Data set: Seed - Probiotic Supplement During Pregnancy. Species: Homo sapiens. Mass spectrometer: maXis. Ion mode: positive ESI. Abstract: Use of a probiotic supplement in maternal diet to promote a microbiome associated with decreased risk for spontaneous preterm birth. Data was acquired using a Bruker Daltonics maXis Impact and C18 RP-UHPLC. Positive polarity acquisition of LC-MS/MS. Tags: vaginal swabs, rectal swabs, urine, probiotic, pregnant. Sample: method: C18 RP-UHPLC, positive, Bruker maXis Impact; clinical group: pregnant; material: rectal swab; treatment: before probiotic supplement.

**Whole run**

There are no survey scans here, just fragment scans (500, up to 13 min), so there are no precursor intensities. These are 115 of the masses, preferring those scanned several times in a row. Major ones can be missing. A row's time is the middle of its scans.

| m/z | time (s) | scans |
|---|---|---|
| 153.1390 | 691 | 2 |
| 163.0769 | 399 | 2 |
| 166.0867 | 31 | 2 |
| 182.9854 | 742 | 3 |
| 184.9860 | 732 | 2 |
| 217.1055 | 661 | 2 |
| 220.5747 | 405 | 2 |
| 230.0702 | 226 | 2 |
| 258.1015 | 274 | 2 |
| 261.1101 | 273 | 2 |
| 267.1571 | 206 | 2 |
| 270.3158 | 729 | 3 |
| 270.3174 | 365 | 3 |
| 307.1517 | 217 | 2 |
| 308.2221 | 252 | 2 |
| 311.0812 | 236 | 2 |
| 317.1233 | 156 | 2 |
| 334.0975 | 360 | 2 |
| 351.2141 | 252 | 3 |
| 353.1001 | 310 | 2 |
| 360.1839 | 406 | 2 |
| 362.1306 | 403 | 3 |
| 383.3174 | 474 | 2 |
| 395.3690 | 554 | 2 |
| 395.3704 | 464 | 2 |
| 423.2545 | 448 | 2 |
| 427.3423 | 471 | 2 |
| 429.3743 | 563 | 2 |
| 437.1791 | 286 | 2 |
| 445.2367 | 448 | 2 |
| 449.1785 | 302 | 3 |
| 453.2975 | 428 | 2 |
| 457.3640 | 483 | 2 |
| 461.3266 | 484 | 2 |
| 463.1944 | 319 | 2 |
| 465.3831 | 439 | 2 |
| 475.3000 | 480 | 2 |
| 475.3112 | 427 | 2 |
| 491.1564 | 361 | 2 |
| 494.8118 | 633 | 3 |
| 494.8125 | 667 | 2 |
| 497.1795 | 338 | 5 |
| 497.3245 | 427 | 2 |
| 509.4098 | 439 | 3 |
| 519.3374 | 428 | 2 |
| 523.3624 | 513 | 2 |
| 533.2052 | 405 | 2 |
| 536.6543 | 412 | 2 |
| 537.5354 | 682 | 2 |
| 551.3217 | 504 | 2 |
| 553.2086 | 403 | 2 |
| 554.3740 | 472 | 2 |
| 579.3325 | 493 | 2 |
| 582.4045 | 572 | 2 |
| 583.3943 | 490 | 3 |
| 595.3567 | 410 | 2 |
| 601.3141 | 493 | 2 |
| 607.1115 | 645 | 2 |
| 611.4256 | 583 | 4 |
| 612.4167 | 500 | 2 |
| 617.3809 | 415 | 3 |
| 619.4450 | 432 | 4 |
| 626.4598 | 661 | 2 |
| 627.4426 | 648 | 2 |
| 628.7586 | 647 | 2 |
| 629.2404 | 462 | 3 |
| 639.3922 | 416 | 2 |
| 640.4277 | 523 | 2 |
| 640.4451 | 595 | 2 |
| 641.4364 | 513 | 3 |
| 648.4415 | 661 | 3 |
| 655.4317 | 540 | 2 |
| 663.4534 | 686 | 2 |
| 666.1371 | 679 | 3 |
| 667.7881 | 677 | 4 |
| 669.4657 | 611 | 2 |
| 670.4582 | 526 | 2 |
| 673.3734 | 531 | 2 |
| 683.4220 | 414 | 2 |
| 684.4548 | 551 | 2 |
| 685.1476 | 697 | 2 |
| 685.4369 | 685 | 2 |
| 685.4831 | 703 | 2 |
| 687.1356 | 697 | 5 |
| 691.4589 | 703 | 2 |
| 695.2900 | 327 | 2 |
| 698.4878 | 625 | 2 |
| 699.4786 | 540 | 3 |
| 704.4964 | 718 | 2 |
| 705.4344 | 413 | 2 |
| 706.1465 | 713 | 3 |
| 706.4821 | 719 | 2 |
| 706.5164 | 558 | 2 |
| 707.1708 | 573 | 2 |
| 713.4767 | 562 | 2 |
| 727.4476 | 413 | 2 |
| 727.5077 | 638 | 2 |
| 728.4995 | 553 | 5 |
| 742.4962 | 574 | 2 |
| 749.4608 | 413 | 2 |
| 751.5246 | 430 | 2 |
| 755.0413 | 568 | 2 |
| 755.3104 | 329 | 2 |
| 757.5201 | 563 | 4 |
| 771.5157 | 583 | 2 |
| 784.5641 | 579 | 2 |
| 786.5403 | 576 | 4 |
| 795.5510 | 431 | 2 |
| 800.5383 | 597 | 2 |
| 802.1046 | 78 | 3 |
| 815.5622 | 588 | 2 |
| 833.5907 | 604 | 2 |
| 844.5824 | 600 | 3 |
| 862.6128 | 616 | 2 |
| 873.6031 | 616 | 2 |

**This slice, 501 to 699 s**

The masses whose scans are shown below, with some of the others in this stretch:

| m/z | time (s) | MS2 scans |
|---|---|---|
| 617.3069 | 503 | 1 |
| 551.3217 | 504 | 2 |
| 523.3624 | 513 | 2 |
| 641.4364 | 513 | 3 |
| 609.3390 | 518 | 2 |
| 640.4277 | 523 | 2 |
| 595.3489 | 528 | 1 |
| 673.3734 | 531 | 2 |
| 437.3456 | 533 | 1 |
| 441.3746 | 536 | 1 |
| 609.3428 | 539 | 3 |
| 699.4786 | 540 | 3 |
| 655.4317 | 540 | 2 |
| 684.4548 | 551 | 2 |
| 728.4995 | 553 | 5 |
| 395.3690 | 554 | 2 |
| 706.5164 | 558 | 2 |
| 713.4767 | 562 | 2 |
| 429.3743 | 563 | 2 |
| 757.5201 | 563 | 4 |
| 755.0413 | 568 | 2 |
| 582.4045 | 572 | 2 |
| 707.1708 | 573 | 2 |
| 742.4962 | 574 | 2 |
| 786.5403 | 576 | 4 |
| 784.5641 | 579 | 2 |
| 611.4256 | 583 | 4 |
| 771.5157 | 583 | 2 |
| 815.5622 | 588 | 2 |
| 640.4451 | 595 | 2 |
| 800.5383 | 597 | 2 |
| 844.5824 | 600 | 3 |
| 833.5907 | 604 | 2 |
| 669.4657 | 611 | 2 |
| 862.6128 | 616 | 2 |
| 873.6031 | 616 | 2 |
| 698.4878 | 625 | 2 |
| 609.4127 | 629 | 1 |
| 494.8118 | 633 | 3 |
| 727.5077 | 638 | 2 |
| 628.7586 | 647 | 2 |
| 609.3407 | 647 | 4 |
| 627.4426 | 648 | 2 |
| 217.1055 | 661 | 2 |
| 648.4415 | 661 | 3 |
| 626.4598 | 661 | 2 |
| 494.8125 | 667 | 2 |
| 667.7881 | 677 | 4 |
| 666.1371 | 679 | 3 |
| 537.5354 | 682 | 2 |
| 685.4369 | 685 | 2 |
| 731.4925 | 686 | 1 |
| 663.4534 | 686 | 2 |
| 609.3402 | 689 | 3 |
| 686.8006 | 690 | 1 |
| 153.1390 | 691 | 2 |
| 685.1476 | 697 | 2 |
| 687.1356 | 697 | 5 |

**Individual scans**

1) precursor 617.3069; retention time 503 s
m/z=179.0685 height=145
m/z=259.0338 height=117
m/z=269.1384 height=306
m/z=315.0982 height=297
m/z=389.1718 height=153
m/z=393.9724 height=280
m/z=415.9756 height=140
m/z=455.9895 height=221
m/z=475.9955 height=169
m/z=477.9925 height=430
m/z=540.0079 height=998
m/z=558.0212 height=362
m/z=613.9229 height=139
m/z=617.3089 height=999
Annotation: Ion formula probably C28H51NaO11P+. Much of the strong signal is not assigned to this ion.

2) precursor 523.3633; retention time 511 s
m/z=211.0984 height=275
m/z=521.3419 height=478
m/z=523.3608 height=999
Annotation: Ion formula C28H52NaO7+; adduct and structure open. This scan alone may not settle the call.

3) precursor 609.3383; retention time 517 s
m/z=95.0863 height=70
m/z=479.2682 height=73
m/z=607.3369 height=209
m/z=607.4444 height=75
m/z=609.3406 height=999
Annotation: Reads as siloxane background ion. This scan alone may not settle the call. (p = 0.92)

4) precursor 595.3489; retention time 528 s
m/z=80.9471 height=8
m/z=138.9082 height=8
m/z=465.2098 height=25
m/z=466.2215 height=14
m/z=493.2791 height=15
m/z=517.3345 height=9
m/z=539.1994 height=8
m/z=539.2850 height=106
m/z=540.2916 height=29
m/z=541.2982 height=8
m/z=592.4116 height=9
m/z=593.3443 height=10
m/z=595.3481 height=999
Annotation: Precursor loses C4H8 to 539.2850. Formula candidates: C32H51O10+, score 0.13. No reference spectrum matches.

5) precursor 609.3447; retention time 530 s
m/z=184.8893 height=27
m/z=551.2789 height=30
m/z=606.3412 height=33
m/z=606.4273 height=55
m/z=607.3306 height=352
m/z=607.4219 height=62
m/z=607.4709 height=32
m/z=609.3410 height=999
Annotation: Reads as siloxane background ion. This scan alone may not settle the call. (p = 0.92)

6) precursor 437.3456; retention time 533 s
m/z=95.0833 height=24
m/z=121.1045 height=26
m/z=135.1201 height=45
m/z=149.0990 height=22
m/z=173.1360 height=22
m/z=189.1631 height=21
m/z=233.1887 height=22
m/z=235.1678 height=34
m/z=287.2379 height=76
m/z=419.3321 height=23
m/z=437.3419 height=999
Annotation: Ion formula probably C30H45O2+. (p = 0.51).
Peak formulas, by exact mass:
  189.1631 = C14H21+
  233.1887 = C16H25O+
  235.1678 = C15H23O2+
  287.2379 = C20H31O+
  419.3321 = C30H43O+ (loss of H2O)
  437.3419 = C30H45O2+ (precursor)

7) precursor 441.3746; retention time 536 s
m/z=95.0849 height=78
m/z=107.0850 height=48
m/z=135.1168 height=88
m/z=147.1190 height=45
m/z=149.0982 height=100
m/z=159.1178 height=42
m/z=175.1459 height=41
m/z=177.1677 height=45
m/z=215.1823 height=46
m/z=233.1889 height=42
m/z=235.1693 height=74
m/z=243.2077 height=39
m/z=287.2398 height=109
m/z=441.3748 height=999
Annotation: C30H49O2+; most likely C30H48O2 as [M+H]+. No structure assigned. (p = 0.73).
Peak formulas, by exact mass:
  95.0849 = C7H11+
  107.0850 = C8H11+
  135.1168 = C10H15+
  149.0982 = C10H13O+
  159.1178 = C12H15+
  215.1823 = C16H23+
  233.1889 = C16H25O+
  235.1693 = C15H23O2+
  287.2398 = C20H31O+
  441.3748 = C30H49O2+ (precursor)
Possible structures for C30H48O2 [M+H]+ (probability):
  11-oxo-alpha-amyrin, CC1CCC2(C)CCC3(C)C(=CC(=O)C4C5(C)CCC(O)C(C)(C)C5CCC43C)C2C1C 0.22
  none of these 0.78

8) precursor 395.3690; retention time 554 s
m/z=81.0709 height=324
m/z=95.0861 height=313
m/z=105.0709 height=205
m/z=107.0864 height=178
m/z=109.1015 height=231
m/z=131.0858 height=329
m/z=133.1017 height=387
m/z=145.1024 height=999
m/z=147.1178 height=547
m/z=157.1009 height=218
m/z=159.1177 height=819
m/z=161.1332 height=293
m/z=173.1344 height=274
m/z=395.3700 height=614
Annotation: Ion formula probably C29H47+. (p = 0.88). Likely class: Steroids and steroid derivatives.
Peak formulas, by exact mass:
  81.0709 = C6H9+
  95.0861 = C7H11+
  105.0709 = C8H9+
  107.0864 = C8H11+
  109.1015 = C8H13+
  131.0858 = C10H11+
  133.1017 = C10H13+
  145.1024 = C11H13+
  147.1178 = C11H15+
  157.1009 = C12H13+
  159.1177 = C12H15+
  161.1332 = C12H17+
  173.1344 = C13H17+
  395.3700 = C29H47+ (precursor)
Possible structures (probability):
  Ikshusterol, CCC(CCC(C)C1CCC2C3C(O)C=C4CC(O)CCC4(C)C3CCC12C)C(C)C as [M+H-2H2O]+ 0.19
  Stigmast-4-ene-3,6-diol, CCC(CCC(C)C1CCC2C3CC(O)C4=CC(O)CCC4(C)C3CCC12C)C(C)C as [M+H-2H2O]+ 0.04
  CCC(CCC(C)C1CCC2C3C=CC4=CC=CCC4(C)C3CCC12C)C(C)C as [M+H]+ 0.04
  none of these 0.73

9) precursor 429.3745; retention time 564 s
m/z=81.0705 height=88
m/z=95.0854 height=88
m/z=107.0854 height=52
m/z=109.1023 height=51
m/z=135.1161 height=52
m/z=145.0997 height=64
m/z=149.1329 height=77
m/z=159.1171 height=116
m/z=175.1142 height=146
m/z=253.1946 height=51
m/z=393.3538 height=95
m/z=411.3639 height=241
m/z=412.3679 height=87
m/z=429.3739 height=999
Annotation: Tentatively CCC(CCC(C)C1CCC2C3C(=O)C=C4CC(O)CCC4(C)C3CCC12C)C(C)C or a related isomer (C29H48O2, [M+H]+). (p = 0.50).
Peak formulas, by exact mass:
  81.0705 = C6H9+
  95.0854 = C7H11+
  107.0854 = C8H11+
  109.1023 = C8H13+
  135.1161 = C10H15+
  145.0997 = C11H13+
  149.1329 = C11H17+
  159.1171 = C12H15+
  393.3538 = C29H45+ (loss of 2 H2O)
  411.3639 = C29H47O+ (loss of H2O)
  429.3739 = C29H49O2+ (precursor)
Possible structures for C29H48O2 [M+H]+ (probability):
  CCC(CCC(C)C1CCC2C3C(=O)C=C4CC(O)CCC4(C)C3CCC12C)C(C)C 0.24
  6alpha-hydroxystigmast-4-en-3-one, CCC(CCC(C)C1CCC2C3CC(O)C4=CC(=O)CCC4(C)C3CCC12C)C(C)C 0.10
  CCC(CCC(C)C1CCC2C3C(C=O)=C4CC(O)CCC4(C)C3CCC12C)C(C)C 0.05
  none of these 0.61

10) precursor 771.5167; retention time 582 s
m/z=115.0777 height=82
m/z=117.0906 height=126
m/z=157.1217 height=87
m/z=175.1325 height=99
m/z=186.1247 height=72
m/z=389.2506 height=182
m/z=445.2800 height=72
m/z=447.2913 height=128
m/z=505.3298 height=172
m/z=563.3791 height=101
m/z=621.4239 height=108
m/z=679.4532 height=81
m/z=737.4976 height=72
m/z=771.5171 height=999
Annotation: Formula: undetermined. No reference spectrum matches.

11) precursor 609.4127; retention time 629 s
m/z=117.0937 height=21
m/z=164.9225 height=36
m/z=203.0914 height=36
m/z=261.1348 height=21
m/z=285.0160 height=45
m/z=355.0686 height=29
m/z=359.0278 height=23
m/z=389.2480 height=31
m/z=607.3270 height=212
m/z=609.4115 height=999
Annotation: Reads as siloxane background ion. This scan alone may not settle the call. (p = 0.93)

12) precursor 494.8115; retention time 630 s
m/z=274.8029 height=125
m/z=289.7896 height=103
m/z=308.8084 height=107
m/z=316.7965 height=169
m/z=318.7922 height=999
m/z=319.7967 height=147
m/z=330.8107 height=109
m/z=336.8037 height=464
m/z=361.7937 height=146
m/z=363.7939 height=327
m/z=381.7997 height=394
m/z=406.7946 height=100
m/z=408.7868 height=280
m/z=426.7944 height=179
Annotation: Reads as inorganic or metal-containing ion. (p = 0.80)

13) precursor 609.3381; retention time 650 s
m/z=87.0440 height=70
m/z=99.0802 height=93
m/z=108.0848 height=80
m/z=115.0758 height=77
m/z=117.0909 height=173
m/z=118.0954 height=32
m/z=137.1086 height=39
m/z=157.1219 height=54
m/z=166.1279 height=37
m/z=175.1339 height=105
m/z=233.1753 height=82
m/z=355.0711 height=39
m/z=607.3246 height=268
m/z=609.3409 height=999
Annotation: By mass alone: 137.1086 C8H13N2+, 87.0440 C4H7O2+. Formula: undetermined. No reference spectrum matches.

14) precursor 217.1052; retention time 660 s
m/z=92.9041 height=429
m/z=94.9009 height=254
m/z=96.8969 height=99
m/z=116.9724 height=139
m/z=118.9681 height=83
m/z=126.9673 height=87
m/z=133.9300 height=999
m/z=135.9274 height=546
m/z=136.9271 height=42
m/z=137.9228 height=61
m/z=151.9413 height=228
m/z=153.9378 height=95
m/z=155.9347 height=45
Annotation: Reads as inorganic or metal-containing ion. (p = 0.80)

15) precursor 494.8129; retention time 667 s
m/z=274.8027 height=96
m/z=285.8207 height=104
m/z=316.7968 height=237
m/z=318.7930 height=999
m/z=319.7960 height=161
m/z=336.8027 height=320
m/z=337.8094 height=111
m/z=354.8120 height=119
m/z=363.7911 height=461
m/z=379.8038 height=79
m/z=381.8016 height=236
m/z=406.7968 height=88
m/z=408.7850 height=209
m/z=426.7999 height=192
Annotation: Reads as inorganic or metal-containing ion. (p = 0.80)

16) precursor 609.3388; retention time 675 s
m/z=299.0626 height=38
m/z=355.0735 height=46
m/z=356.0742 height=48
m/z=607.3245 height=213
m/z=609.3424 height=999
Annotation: Ion formula probably C34H50NaO8+. This scan alone may not settle the call.

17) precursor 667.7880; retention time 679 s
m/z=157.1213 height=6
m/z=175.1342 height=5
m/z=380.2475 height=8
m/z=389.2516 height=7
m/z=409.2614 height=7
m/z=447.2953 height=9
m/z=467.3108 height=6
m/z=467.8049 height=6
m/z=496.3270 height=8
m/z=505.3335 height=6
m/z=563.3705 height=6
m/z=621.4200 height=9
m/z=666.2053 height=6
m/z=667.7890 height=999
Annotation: Reads as inorganic or metal-containing ion. This scan alone may not settle the call. (p = 0.70)

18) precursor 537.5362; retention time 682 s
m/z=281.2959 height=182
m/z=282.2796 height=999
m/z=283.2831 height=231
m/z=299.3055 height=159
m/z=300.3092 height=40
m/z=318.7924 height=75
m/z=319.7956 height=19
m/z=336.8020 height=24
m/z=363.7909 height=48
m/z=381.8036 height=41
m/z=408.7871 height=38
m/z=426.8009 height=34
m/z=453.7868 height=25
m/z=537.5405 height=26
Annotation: Tentatively N-[2-(hexadecanoylamino)ethyl]hexadecanamide, CCCCCCCCCCCCCCCC(=O)NCCNC(=O)CCCCCCCCCCCCCCC or a related isomer (C34H68N2O2, [M+H]+). (p = 0.66). Likely class: Fatty Acyls.
Peak formulas, by exact mass:
  281.2959 = C18H37N2+
  282.2796 = C18H36NO+
  299.3055 = C18H39N2O+
  537.5405 = C34H69N2O2+ (precursor)

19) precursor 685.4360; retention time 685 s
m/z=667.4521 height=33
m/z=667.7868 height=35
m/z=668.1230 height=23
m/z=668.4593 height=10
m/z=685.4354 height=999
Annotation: Ion formula probably C42H63NaO4P+. This ion alone may not settle the call.

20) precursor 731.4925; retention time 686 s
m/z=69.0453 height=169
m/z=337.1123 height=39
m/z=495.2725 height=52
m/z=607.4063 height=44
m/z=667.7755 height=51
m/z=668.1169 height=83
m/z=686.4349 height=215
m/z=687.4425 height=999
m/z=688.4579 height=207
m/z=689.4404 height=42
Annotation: Precursor loses C2H7N to 686.4349. By mass alone: 69.0453 C3H5N2+. Formula: undetermined. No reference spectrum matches.

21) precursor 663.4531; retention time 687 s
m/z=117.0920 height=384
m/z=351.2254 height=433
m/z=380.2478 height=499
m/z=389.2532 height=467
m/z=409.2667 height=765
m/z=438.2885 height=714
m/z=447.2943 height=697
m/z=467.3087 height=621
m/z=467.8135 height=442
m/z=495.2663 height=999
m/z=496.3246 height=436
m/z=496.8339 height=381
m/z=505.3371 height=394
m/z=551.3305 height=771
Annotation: Ion formula C42H64O4P+; adduct and structure open. This scan alone may not settle the call. (p = 0.92).
Peak formulas, by exact mass:
  495.2663 = C30H40O4P+
  551.3305 = C34H48O4P+
Possible structures for C42H63O4P [M+H]+ (probability):
  Tris(2,4-di-tert-butylphenyl)phosphate, CC(C)(C)c1ccc(OP(=O)(Oc2ccc(C(C)(C)C)cc2C(C)(C)C)Oc2ccc(C(C)(C)C)cc2C(C)(C)C)c(C(C)(C)C)c1 0.16
  tris(2,6-ditert-butylphenyl) phosphate, CC(C)(C)c1cccc(C(C)(C)C)c1OP(=O)(Oc1c(C(C)(C)C)cccc1C(C)(C)C)Oc1c(C(C)(C)C)cccc1C(C)(C)C 0.07
  tris(2,5-ditert-butylphenyl) phosphate, CC(C)(C)c1ccc(C(C)(C)C)c(OP(=O)(Oc2cc(C(C)(C)C)ccc2C(C)(C)C)Oc2cc(C(C)(C)C)ccc2C(C)(C)C)c1 0.03
  none of these 0.74

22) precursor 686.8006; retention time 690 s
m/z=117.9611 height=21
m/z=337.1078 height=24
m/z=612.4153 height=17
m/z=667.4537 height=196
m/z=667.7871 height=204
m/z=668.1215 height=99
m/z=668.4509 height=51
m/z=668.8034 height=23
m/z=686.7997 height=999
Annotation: Reads as inorganic or metal-containing ion. This scan alone may not settle the call. (p = 0.72)

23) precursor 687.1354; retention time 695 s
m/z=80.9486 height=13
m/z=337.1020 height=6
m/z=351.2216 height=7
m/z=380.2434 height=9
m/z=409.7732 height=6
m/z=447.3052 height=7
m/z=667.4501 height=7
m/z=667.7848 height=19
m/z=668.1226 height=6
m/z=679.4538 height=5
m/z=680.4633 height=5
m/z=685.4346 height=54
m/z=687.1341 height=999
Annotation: Reads as inorganic or metal-containing ion. This scan alone may not settle the call. (p = 0.68)

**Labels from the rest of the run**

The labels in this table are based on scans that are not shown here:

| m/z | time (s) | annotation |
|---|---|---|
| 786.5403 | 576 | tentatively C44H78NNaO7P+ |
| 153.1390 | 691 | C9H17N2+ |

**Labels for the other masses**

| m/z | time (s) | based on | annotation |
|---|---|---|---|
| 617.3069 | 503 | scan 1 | tentatively C28H51NaO11P+ (the spectrum may be mixed) |
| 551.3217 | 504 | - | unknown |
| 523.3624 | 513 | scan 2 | probably C28H52NaO7+ |
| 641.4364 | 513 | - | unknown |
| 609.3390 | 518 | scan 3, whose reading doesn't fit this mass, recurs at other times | unknown (perhaps background, or a peak's tail) |
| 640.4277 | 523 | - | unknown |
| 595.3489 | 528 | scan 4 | unknown |
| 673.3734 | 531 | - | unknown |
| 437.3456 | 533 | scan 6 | tentatively C30H45O2+ |
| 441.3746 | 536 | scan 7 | probably C30H48O2 [M+H]+ |
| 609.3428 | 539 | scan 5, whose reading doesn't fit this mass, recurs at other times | unknown (perhaps background, or a peak's tail) |
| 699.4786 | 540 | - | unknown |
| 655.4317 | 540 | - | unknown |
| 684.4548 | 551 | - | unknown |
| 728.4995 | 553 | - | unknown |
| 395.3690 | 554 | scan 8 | tentatively C29H47+ |
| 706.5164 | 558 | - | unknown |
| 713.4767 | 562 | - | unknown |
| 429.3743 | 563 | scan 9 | tentatively CCC(CCC(C)C1CCC2C3C(=O)C=C4CC(O)CCC4(C)C3CCC12C)C(C)C or an isomer, C29H48O2 [M+H]+ |
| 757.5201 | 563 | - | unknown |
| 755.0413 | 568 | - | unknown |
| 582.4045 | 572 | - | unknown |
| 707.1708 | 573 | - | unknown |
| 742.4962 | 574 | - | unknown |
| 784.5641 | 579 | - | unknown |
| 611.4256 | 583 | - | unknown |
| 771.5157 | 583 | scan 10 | unknown |
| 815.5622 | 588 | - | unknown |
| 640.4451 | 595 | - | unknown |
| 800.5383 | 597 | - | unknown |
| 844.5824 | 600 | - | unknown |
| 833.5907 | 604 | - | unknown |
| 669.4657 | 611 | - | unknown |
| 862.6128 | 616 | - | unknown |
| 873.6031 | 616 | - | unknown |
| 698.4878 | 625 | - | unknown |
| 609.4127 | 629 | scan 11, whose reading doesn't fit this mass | unknown |
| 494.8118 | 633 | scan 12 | probably an inorganic or metal-containing ion |
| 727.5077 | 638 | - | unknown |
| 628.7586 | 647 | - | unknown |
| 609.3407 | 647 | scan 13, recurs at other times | unknown (perhaps background, or a peak's tail) |
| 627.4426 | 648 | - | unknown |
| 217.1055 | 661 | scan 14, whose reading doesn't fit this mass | unknown |
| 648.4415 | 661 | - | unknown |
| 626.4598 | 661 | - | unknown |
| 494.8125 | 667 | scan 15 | probably an inorganic or metal-containing ion |
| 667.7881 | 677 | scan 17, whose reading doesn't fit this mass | unknown |
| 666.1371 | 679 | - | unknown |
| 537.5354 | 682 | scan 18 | tentatively N-[2-(hexadecanoylamino)ethyl]hexadecanamide or an isomer, C34H68N2O2 [M+H]+, usually a lab contaminant |
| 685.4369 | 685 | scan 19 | tentatively C42H63NaO4P+ |
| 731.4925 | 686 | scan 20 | unknown |
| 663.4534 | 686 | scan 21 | probably C42H64O4P+ |
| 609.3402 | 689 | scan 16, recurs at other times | tentatively C34H50NaO8+ (perhaps background, or a peak's tail) |
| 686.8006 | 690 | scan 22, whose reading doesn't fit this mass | unknown |
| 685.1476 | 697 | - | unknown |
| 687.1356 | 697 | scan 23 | probably an inorganic or metal-containing ion |